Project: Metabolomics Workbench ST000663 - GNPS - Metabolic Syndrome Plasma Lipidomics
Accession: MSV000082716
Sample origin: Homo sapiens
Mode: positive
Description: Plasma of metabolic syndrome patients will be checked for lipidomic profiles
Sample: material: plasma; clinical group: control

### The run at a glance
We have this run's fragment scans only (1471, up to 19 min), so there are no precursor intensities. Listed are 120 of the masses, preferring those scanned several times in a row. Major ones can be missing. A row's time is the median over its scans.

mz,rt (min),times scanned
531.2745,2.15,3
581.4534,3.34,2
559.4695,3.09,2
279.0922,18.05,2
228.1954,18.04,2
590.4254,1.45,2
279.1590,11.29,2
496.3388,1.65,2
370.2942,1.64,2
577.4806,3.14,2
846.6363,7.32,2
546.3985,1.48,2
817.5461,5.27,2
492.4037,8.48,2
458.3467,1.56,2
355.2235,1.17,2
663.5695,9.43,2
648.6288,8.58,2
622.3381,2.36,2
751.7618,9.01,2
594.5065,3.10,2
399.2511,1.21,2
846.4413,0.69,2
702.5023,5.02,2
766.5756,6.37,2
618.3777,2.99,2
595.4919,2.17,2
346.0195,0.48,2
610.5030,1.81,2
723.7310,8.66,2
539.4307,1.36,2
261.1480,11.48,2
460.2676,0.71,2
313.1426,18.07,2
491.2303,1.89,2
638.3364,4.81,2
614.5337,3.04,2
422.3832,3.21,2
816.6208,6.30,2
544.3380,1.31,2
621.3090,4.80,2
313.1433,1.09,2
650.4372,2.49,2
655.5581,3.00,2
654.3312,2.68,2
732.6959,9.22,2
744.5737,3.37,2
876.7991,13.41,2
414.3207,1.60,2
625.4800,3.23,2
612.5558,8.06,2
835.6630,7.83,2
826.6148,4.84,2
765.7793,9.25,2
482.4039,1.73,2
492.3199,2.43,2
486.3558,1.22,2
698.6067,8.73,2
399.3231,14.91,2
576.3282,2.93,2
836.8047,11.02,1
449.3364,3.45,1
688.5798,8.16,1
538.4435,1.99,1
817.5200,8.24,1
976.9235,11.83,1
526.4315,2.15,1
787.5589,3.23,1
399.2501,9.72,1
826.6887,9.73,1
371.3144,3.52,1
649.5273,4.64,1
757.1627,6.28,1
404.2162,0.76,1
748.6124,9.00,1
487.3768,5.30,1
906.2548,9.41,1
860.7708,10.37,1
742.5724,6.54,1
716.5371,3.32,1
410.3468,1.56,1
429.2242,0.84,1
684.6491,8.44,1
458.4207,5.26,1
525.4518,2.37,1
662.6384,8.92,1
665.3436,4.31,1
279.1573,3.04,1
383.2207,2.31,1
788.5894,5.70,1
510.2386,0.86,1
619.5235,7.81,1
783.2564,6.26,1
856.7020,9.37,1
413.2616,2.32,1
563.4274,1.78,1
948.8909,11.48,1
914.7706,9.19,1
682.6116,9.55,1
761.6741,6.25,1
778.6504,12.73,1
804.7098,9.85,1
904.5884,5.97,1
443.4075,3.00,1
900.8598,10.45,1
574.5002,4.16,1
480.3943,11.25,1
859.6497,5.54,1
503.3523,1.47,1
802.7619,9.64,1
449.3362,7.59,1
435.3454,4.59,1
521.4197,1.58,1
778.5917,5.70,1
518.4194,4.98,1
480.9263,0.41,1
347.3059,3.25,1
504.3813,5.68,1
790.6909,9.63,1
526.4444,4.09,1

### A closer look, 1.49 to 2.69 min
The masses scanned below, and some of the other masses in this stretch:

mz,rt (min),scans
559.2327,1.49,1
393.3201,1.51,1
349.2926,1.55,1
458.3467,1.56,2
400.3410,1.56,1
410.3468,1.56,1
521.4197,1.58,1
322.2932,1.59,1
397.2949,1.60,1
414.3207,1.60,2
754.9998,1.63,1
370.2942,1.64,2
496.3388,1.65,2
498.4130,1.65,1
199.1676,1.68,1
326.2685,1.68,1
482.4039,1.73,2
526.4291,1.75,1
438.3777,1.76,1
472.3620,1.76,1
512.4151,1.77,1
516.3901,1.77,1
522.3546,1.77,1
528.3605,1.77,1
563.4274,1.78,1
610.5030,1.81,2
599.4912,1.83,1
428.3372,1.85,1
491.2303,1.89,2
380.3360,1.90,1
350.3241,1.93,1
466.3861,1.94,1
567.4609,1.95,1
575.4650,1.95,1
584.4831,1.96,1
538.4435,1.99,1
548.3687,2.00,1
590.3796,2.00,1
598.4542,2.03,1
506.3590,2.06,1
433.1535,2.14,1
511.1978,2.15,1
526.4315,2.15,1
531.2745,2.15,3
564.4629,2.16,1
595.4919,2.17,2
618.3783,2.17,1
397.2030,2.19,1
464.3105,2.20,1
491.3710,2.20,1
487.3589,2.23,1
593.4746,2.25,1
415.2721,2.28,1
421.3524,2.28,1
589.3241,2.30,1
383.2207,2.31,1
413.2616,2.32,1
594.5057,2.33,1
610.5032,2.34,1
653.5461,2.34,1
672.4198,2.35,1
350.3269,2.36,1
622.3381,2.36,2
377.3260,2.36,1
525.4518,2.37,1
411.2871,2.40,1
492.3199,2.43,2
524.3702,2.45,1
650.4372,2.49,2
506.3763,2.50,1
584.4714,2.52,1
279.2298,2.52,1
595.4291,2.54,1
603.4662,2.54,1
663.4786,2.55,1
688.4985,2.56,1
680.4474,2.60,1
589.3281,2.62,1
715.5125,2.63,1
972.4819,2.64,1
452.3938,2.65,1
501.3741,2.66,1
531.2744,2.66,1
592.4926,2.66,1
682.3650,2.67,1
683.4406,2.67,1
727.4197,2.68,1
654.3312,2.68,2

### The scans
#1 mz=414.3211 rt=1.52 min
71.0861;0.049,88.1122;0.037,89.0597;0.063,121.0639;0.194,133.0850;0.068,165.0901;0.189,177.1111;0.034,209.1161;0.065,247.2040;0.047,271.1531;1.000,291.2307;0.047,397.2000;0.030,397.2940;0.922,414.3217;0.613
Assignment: Composition C23H44NO5+; not identified further.
Peaks: m/z 414.3217 C23H44NO5+ precursor; m/z 397.2940 C23H41O5+ loss of NH3; m/z 271.1531 C14H23O5+; m/z 209.1161 C12H17O3+; m/z 165.0901 C10H13O2+; m/z 121.0639 C8H9O+; m/z 71.0861 C5H11+

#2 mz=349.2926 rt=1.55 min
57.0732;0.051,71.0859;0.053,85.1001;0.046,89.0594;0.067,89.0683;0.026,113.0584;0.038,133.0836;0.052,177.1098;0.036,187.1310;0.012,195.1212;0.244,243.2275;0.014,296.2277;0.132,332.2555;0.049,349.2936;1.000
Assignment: Fragments with one fitting formula: 89.0594 C4H9O2+, 71.0859 C5H11+.

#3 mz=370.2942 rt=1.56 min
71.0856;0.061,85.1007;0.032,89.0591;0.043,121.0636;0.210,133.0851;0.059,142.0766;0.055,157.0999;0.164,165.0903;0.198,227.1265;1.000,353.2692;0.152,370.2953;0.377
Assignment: Ion C21H40NO4+, likely [M+NH4]+ of C21H36O4; structure open.
Peaks: m/z 370.2953 C21H40NO4+ precursor; m/z 353.2692 C21H37O4+ loss of NH3; m/z 227.1265 C12H19O4+; m/z 165.0903 C10H13O2+; m/z 71.0856 C5H11+
Chance of each structure for C21H36O4 [M+NH4]+: CCCCCCC(C)(C)c1ccc(OCCOCCOCCO)cc1, p=0.38; something else, p=0.62

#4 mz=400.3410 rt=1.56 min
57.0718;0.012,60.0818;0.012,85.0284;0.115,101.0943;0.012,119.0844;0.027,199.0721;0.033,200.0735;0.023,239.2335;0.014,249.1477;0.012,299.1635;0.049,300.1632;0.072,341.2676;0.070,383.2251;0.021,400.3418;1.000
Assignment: [M+H]+ of CAR 16:0, C23H45NO4 (rule-based lipid annotation). The spectrum gives chain length, not branching or attachment site.
Peaks: m/z 400.3418 C23H46NO4+ precursor; m/z 341.2676 C20H37O4+ loss of C3H9N; m/z 85.0284 C4H5O2+

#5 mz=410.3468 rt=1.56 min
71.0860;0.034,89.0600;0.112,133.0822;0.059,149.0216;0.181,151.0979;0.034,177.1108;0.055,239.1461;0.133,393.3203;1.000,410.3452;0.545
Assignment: Losses from the precursor: NH3 to 393.3203. Fragments with one fitting formula: 89.0600 C4H9O2+. Ranked ion formulas (unconfirmed): C25H48NOS+ 0.14.

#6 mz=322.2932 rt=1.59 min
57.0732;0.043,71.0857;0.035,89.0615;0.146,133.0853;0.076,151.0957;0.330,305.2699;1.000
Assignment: Tentatively 2-[2-(2-undecoxyethoxy)ethoxy]ethanol, CCCCCCCCCCCOCCOCCOCCO or a related isomer (C17H36O4, [M+NH4]+). Class: Organooxygen compounds.
Peaks: m/z 305.2699 C17H37O4+ loss of NH3; m/z 151.0957 C6H15O4+

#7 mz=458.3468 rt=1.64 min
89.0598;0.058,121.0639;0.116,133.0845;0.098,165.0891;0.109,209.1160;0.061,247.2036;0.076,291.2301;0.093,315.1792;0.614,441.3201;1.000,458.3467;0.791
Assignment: Ion C25H48NO6+, likely [M+NH4]+ of C25H44O6; structure open. Class: Benzene and substituted derivatives.
Peaks: m/z 458.3467 C25H48NO6+ precursor; m/z 441.3201 C25H45O6+ loss of NH3; m/z 315.1792 C16H27O6+; m/z 209.1160 C12H17O3+; m/z 121.0639 C8H9O+
Chance of each structure for C25H44O6 [M+NH4]+: CCCCCCC(C)(C)c1ccc(OCCOCCOCCOCCOCCO)cc1, p=0.50; CCCCCCCCCc1ccc(OCCOCCOCCOCCOCCO)cc1, p=0.06; CCC(C)CCC(CC)c1ccc(OCCOCCOCCOCCOCCO)cc1, p=0.04; CCCCCC(C)(CC)c1ccc(OCCOCCOCCOCCOCCO)cc1, p=0.04; something else, p=0.36

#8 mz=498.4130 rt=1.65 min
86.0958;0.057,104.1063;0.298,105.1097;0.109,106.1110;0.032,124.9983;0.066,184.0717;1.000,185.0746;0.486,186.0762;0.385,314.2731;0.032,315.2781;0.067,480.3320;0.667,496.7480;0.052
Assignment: Fragments with one fitting formula: 104.1063 C5H14NO+, 86.0958 C5H12N+.

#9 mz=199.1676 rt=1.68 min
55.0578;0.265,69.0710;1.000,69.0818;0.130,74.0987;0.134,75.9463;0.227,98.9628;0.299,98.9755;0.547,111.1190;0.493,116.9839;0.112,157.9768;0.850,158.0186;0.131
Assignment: Best ion formula, uncertain: C12H23O2+. This spectrum alone may not be enough to confirm it. Some main peaks are unassigned, so the spectrum may be mixed.

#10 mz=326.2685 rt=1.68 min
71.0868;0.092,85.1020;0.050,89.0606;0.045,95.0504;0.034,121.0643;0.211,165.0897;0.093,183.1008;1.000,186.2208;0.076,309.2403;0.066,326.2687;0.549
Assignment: Best ion formula, uncertain: C19H36NO3+.
Peaks: m/z 326.2687 C19H36NO3+ precursor; m/z 186.2208 C12H28N+; m/z 183.1008 C10H15O3+; m/z 121.0643 C8H9O+; m/z 85.1020 C6H13+
Chance of each structure for C19H32O3 [M+NH4]+: 2-[2-[4-(2-methyloctan-2-yl)phenoxy]ethoxy]ethanol, CCCCCCC(C)(C)c1ccc(OCCOCCO)cc1, p=0.27; something else, p=0.73

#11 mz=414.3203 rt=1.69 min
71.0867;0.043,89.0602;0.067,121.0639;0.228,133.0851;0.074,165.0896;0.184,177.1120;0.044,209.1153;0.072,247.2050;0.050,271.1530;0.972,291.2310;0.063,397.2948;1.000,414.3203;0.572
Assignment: Composition C23H44NO5+; not identified further.
Peaks: m/z 414.3203 C23H44NO5+ precursor; m/z 397.2948 C23H41O5+ loss of NH3; m/z 271.1530 C14H23O5+; m/z 121.0639 C8H9O+

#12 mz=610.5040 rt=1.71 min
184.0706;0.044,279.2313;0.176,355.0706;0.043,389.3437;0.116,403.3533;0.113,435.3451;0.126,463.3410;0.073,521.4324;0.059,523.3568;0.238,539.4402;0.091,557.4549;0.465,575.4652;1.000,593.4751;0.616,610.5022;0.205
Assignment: Ion C36H68NO6+, likely [M+NH4]+ of C36H64O6; structure open.
Peaks: m/z 610.5022 C36H68NO6+ precursor; m/z 593.4751 C36H65O6+ loss of NH3; m/z 575.4652 C36H63O5+ loss of H2O + NH3; m/z 557.4549 C36H61O4+ loss of 2 H2O + NH3; m/z 521.4324 C36H57O2+; m/z 435.3451 C27H47O4+; m/z 279.2313 C18H31O2+

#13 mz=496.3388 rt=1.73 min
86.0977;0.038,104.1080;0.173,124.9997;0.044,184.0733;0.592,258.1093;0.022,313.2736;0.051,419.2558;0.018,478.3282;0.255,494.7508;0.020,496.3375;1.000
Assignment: [M+H]+ of LPC 16:0, C24H50NO7P (rule-based lipid annotation). Branching and the place of the chain on the backbone are not determined.
Peaks: m/z 496.3375 C24H51NO7P+ precursor; m/z 478.3282 C24H49NO6P+ loss of H2O; m/z 313.2736 C19H37O3+; m/z 184.0733 C5H15NO4P+; m/z 124.9997 C2H6O4P+

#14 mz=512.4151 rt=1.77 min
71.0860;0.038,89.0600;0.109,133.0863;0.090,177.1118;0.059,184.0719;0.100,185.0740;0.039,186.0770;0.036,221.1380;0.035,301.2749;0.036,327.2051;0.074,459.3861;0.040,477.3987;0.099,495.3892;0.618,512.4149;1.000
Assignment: Tentatively Dodecylheptaglycol, CCCCCCCCCCCCOCCOCCOCCOCCOCCOCCOCCO or a related isomer (C26H54O8, [M+NH4]+).
Peaks: m/z 512.4149 C26H58NO8+ precursor; m/z 495.3892 C26H55O8+ loss of NH3; m/z 221.1380 C10H21O5+; m/z 186.0770 C8H12NO4+; m/z 177.1118 C8H17O4+; m/z 133.0863 C6H13O3+; m/z 89.0600 C4H9O2+; m/z 71.0860 C5H11+

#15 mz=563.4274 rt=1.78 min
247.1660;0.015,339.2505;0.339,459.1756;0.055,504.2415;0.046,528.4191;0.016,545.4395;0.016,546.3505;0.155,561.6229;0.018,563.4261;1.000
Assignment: Best ion formula, uncertain: C32H60NaO6+. Another ion of the same compound would help confirm this.
Peaks: m/z 563.4261 C32H60NaO6+ precursor; m/z 339.2505 C18H36NaO4+; m/z 247.1660 C14H24NaO2+

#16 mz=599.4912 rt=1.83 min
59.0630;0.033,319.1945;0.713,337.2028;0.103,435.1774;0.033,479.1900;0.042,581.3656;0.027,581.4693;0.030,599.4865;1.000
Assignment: Ranked ion formulas (unconfirmed): C41H63N2O+ 0.10.

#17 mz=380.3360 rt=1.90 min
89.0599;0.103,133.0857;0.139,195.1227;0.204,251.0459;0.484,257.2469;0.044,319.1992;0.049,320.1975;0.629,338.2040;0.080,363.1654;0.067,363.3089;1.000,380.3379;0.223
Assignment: Losses from the precursor: NH3 to 363.3089. Fragments with one fitting formula: 89.0599 C4H9O2+.

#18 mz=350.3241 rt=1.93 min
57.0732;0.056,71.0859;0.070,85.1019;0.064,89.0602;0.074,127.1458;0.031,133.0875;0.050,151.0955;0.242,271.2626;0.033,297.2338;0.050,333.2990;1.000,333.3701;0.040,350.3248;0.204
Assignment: Tentatively 2-[2-(2-tridecoxyethoxy)ethoxy]ethanol, CCCCCCCCCCCCCOCCOCCOCCO or a related isomer (C19H40O4, [M+NH4]+).
Peaks: m/z 350.3248 C19H44NO4+ precursor; m/z 333.2990 C19H41O4+ loss of NH3; m/z 151.0955 C6H15O4+; m/z 85.1019 C6H13+; m/z 71.0859 C5H11+
Chance of each structure for C19H40O4 [M+NH4]+: 2-[2-(2-tridecoxyethoxy)ethoxy]ethanol, CCCCCCCCCCCCCOCCOCCOCCO, p=0.35; 2-[2-[2-(11-methyldodecoxy)ethoxy]ethoxy]ethanol, CC(C)CCCCCCCCCCOCCOCCOCCO, p=0.05; something else, p=0.60

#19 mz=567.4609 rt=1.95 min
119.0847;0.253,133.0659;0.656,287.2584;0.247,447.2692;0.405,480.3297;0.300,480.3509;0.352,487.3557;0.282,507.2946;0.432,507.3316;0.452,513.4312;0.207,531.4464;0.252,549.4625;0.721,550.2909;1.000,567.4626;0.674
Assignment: Losses from the precursor: 3 H2O to 513.4312. Fragments with one fitting formula: 119.0847 C9H11+.

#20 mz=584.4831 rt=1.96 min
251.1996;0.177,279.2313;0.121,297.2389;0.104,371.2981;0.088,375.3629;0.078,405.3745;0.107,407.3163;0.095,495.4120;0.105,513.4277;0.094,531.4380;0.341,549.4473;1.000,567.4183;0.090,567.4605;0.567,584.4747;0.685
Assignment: Losses from the precursor: H2O + NH3 to 549.4473.

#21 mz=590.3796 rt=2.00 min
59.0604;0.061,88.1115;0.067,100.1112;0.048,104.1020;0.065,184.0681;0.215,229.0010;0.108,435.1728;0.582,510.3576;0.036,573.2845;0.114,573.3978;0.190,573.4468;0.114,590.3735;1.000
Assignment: Fragments with one fitting formula: 100.1112 C6H14N+, 88.1115 C5H14N+, 59.0604 C2H7N2+.

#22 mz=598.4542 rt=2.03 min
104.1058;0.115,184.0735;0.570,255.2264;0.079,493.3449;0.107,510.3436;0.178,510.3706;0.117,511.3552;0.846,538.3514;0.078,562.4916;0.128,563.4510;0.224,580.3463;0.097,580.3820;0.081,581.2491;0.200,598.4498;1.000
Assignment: Ranked ion formulas (unconfirmed): C36H60N3O4+ 0.11.

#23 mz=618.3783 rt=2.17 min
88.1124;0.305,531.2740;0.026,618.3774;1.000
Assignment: Fragments with one fitting formula: 88.1124 C5H14N+. Ranked ion formulas (unconfirmed): C38H52NO6+ 0.31.

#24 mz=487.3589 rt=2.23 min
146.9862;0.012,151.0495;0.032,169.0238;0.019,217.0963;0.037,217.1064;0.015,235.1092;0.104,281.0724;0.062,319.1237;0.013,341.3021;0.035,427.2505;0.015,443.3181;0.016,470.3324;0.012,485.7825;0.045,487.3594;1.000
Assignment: Best ion formula, uncertain: C25H52NaO7+. Another ion of the same compound would help confirm this.

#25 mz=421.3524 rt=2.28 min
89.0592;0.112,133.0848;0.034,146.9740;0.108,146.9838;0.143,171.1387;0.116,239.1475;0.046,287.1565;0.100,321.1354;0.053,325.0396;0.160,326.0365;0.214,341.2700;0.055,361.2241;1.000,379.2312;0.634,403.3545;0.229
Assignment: Fragments with one fitting formula: 171.1387 C10H19O2+, 89.0592 C4H9O2+.

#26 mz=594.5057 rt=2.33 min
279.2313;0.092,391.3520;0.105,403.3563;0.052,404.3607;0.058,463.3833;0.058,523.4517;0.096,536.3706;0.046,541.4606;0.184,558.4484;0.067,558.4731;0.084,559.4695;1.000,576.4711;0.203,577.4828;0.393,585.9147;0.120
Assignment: Best ion formula, uncertain: C36H68NO5+. Another ion of the same compound would help confirm this.
Peaks: m/z 577.4828 C36H65O5+ loss of NH3; m/z 576.4711 C36H64O5+•; m/z 559.4695 C36H63O4+ loss of H2O + NH3; m/z 541.4606 C36H61O3+ loss of 2 H2O + NH3; m/z 523.4517 C36H59O2+; m/z 403.3563 C27H47O2+; m/z 279.2313 C18H31O2+

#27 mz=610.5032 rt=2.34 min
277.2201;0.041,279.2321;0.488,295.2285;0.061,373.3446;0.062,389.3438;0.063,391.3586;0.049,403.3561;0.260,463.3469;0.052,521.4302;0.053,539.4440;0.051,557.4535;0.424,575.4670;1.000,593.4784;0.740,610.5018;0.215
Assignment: Ion C36H68NO6+, likely [M+NH4]+ of C36H64O6; structure open.
Peaks: m/z 610.5018 C36H68NO6+ precursor; m/z 593.4784 C36H65O6+ loss of NH3; m/z 575.4670 C36H63O5+ loss of H2O + NH3; m/z 557.4535 C36H61O4+ loss of 2 H2O + NH3; m/z 539.4440 C36H59O3+; m/z 403.3561 C27H47O2+; m/z 391.3586 C26H47O2+; m/z 373.3446 C26H45O+; m/z 279.2321 C18H31O2+

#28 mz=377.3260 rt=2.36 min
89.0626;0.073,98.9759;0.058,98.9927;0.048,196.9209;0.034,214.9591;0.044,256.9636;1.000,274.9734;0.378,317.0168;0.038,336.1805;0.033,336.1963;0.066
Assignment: Composition C21H45O5+; not identified further. Another ion of the same compound would help confirm this. Some main peaks are unassigned, so the spectrum may be mixed.

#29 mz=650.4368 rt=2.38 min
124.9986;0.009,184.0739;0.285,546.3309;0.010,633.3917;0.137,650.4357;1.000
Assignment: Likely the lipid PC 25:1;O (C33H64NO9P, [M+H]+).
Peaks: m/z 650.4357 C33H65NO9P+ precursor; m/z 184.0739 C5H15NO4P+

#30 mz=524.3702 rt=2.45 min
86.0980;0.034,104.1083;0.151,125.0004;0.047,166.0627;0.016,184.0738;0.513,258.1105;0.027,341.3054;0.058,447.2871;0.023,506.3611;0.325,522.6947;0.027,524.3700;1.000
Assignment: Lipid: LPC 18:0 (C26H54NO7P, [M+H]+).
Peaks: m/z 524.3700 C26H55NO7P+ precursor; m/z 506.3611 C26H53NO6P+ loss of H2O; m/z 447.2871 C23H44O6P+; m/z 341.3054 C21H41O3+; m/z 258.1105 C8H21NO6P+; m/z 184.0738 C5H15NO4P+; m/z 125.0004 C2H6O4P+

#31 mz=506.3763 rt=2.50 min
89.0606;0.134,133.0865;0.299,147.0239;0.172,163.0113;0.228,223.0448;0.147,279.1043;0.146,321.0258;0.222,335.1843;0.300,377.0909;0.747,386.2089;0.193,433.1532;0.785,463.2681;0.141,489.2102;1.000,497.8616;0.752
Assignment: Fragments with one fitting formula: 133.0865 C6H13O3+, 89.0606 C4H9O2+.

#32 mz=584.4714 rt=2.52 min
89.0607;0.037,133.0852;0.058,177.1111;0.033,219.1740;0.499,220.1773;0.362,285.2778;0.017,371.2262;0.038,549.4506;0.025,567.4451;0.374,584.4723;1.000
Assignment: [M+NH4]+ of C30H62O9; probably CCCCCCCCCCCCCCOCCOCCOCCOCCOCCOCCOCCOCCO or a near isomer.
Peaks: m/z 584.4723 C30H66NO9+ precursor; m/z 567.4451 C30H63O9+ loss of NH3; m/z 371.2262 C16H35O9+; m/z 219.1740 C15H23O+; m/z 177.1111 C8H17O4+; m/z 133.0852 C6H13O3+

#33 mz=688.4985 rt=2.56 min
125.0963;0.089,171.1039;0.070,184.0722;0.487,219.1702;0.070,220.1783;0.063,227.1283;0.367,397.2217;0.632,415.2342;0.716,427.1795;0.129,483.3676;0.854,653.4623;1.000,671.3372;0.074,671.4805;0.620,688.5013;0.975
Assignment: Losses from the precursor: H2O + NH3 to 653.4623. Fragments with one fitting formula: 125.0963 C8H13O+.

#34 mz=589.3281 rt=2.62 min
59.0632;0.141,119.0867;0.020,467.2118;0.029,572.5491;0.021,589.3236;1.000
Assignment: Best ion formula, uncertain: C35H45N2O6+. Another ion of the same compound would help confirm this.

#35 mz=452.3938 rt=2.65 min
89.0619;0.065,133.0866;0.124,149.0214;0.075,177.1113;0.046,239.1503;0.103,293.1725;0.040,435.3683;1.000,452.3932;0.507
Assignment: Ion C24H54NO6+, likely [M+NH4]+ of C24H50O6; structure open. This scan alone may not settle the call.
Peaks: m/z 452.3932 C24H54NO6+ precursor; m/z 435.3683 C24H51O6+ loss of NH3
Chance of each structure for C24H50O6 [M+NH4]+: CCCCCCCCCCCCCCOCCOCCOCCOCCOCCO, p=0.41; CCCCCCCCCCCCC(C)OCCOCCOCCOCCOCCO (in silico), p=0.05; something else, p=0.54

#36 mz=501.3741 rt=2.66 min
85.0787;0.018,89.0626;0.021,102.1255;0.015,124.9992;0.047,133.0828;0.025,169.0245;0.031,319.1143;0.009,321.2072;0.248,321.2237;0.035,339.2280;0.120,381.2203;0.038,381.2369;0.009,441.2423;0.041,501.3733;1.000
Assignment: Composition C26H54NaO7+; not identified further. Another ion of the same compound would help confirm this.

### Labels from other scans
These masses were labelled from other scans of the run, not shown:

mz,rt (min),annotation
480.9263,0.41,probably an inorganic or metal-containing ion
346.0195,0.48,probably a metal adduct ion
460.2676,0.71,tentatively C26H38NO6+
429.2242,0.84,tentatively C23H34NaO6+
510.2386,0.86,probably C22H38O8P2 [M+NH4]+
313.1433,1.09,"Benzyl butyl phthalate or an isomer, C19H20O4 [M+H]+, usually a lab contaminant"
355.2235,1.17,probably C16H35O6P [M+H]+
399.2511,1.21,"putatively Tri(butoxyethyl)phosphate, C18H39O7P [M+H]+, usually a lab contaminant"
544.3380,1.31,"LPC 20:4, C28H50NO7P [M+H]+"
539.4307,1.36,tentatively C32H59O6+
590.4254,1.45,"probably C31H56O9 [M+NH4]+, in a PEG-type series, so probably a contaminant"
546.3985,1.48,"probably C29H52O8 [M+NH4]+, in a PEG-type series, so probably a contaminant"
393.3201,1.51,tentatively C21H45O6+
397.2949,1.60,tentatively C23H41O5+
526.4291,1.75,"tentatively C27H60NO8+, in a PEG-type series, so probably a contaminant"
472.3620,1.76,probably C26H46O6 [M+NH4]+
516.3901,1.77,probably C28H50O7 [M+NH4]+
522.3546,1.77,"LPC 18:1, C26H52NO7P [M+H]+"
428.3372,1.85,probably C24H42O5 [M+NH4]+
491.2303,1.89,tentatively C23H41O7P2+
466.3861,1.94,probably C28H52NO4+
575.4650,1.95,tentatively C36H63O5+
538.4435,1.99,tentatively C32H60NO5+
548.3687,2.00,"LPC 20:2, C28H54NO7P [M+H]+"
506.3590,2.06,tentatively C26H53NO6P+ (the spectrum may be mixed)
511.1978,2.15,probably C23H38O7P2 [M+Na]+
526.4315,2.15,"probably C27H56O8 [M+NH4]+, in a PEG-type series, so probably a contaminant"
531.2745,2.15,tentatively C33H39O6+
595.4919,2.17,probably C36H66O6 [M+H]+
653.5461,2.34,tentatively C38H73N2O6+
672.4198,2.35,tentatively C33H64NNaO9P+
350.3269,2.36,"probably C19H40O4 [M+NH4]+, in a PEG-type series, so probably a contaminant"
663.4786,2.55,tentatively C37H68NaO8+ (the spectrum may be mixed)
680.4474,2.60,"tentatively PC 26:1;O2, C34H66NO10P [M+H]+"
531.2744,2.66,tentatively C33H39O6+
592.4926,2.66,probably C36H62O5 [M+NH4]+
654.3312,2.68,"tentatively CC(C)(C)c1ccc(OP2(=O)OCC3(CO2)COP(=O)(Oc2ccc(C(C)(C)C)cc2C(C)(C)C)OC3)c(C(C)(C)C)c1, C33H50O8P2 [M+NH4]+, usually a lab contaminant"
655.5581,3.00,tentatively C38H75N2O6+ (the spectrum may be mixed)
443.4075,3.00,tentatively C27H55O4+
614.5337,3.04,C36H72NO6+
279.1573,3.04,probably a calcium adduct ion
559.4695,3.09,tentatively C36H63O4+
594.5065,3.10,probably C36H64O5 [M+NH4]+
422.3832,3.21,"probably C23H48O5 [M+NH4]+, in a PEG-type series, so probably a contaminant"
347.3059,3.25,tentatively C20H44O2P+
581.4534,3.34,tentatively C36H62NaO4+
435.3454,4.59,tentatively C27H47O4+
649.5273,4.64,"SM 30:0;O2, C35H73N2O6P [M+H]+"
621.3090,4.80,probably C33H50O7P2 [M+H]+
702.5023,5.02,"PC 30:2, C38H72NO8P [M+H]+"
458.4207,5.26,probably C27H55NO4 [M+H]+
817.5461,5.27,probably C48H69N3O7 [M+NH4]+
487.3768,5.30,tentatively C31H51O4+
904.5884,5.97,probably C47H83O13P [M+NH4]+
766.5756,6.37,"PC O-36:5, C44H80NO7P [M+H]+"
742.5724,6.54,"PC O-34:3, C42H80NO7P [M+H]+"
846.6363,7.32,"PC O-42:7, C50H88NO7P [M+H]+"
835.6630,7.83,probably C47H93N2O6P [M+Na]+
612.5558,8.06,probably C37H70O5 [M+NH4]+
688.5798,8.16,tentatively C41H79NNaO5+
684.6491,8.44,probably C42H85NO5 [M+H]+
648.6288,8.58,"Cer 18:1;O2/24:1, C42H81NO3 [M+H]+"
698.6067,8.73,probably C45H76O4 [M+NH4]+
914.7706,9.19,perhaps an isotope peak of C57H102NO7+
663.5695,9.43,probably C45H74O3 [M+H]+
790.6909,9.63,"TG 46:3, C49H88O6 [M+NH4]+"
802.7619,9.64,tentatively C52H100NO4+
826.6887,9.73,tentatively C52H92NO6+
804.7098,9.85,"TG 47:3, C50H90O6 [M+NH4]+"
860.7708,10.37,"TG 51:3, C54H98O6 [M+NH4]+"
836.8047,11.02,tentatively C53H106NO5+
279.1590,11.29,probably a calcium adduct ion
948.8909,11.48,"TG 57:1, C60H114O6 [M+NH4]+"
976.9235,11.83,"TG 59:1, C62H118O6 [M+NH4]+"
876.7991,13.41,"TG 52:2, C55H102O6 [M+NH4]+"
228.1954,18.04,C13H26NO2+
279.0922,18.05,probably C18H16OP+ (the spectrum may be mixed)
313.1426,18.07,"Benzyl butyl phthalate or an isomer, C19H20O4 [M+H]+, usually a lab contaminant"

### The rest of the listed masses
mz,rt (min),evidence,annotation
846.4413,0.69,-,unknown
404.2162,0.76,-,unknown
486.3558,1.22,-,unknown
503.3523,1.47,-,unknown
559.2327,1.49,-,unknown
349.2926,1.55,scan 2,unknown
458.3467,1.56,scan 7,"probably C25H44O6 [M+NH4]+, in a PEG-type series, so probably a contaminant"
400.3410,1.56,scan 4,"CAR 16:0, C23H45NO4 [M+H]+"
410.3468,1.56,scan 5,unknown
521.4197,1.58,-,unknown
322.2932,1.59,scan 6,"tentatively 2-[2-(2-undecoxyethoxy)ethoxy]ethanol or an isomer, C17H36O4 [M+NH4]+, usually a lab contaminant"
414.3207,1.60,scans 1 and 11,"C23H44NO5+, in a PEG-type series, so probably a contaminant"
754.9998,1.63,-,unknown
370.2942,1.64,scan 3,"probably C21H36O4 [M+NH4]+, in a PEG-type series, so probably a contaminant"
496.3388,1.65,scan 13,"LPC 16:0, C24H50NO7P [M+H]+"
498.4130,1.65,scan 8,unknown
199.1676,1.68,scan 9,tentatively C12H23O2+ (the spectrum may be mixed)
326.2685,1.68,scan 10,"tentatively C19H36NO3+, in a PEG-type series, so probably a contaminant"
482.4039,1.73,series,"probably a PEG-type polymer or detergent, one of a series 44.026 Da apart in neutral mass"
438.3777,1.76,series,"probably a PEG-type polymer or detergent, one of a series 44.026 Da apart in neutral mass"
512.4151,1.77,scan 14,"tentatively Dodecylheptaglycol or an isomer, C26H54O8 [M+NH4]+, usually a lab contaminant"
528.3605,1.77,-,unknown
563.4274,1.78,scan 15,tentatively C32H60NaO6+
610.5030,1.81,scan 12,probably C36H64O6 [M+NH4]+
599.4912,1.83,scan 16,unknown
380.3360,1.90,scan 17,unknown
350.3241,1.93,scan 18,"tentatively 2-[2-(2-tridecoxyethoxy)ethoxy]ethanol or an isomer, C19H40O4 [M+NH4]+, usually a lab contaminant"
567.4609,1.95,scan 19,unknown
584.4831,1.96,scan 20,unknown
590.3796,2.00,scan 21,unknown
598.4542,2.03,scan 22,unknown
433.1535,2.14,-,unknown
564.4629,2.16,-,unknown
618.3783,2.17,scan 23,unknown
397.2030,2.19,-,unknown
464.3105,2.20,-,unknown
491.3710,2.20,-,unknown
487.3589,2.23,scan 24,tentatively C25H52NaO7+
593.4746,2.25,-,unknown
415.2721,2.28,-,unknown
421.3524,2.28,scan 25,unknown
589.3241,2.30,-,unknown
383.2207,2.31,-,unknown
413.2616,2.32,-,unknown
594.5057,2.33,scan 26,tentatively C36H68NO5+
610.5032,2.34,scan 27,probably C36H64O6 [M+NH4]+
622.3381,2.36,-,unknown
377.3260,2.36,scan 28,probably C21H45O5+ (the spectrum may be mixed)
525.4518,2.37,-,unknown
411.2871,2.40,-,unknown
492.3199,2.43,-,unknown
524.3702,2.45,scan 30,"LPC 18:0, C26H54NO7P [M+H]+"
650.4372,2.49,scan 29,"likely PC 25:1;O, C33H64NO9P [M+H]+"
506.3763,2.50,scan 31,unknown
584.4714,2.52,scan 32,"likely CCCCCCCCCCCCCCOCCOCCOCCOCCOCCOCCOCCOCCO or an isomer, C30H62O9 [M+NH4]+, usually a lab contaminant"
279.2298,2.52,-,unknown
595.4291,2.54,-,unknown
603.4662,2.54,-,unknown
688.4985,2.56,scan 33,unknown
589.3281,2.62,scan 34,tentatively C35H45N2O6+
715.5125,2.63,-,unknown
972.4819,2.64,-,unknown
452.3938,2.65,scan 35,probably C24H50O6 [M+NH4]+
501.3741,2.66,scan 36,probably C26H54NaO7+
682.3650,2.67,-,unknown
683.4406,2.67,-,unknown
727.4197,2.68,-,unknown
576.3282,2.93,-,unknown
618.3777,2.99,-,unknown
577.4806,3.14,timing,probably [M+H]+ of the molecule that gives 594.5065 (C36H64O5)
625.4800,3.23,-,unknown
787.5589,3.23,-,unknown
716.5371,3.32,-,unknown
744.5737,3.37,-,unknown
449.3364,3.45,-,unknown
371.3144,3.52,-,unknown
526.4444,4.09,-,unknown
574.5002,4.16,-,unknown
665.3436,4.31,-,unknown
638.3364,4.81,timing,probably [M+NH4]+ of the molecule that gives 621.3090 (C33H50O7P2)
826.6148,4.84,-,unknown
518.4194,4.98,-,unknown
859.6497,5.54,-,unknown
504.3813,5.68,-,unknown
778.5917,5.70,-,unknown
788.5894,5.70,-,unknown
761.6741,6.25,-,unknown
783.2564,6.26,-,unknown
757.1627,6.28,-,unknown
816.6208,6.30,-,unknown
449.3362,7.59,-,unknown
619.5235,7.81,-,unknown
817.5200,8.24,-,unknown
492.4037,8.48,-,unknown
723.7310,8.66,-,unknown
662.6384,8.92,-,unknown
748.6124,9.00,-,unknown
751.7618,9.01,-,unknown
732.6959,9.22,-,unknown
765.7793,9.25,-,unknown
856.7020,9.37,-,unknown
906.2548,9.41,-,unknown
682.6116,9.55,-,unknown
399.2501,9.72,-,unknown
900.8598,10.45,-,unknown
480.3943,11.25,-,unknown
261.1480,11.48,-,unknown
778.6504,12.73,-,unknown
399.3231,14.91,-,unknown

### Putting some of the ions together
- At 3.10 min, 2 masses probably come from one molecule, C36H64O5: 594.5065 [M+NH4]+ and 577.4806 [M+H]+.
- At 4.80 min, 2 masses probably come from one molecule, C33H50O7P2: 621.3090 [M+H]+ and 638.3364 [M+NH4]+.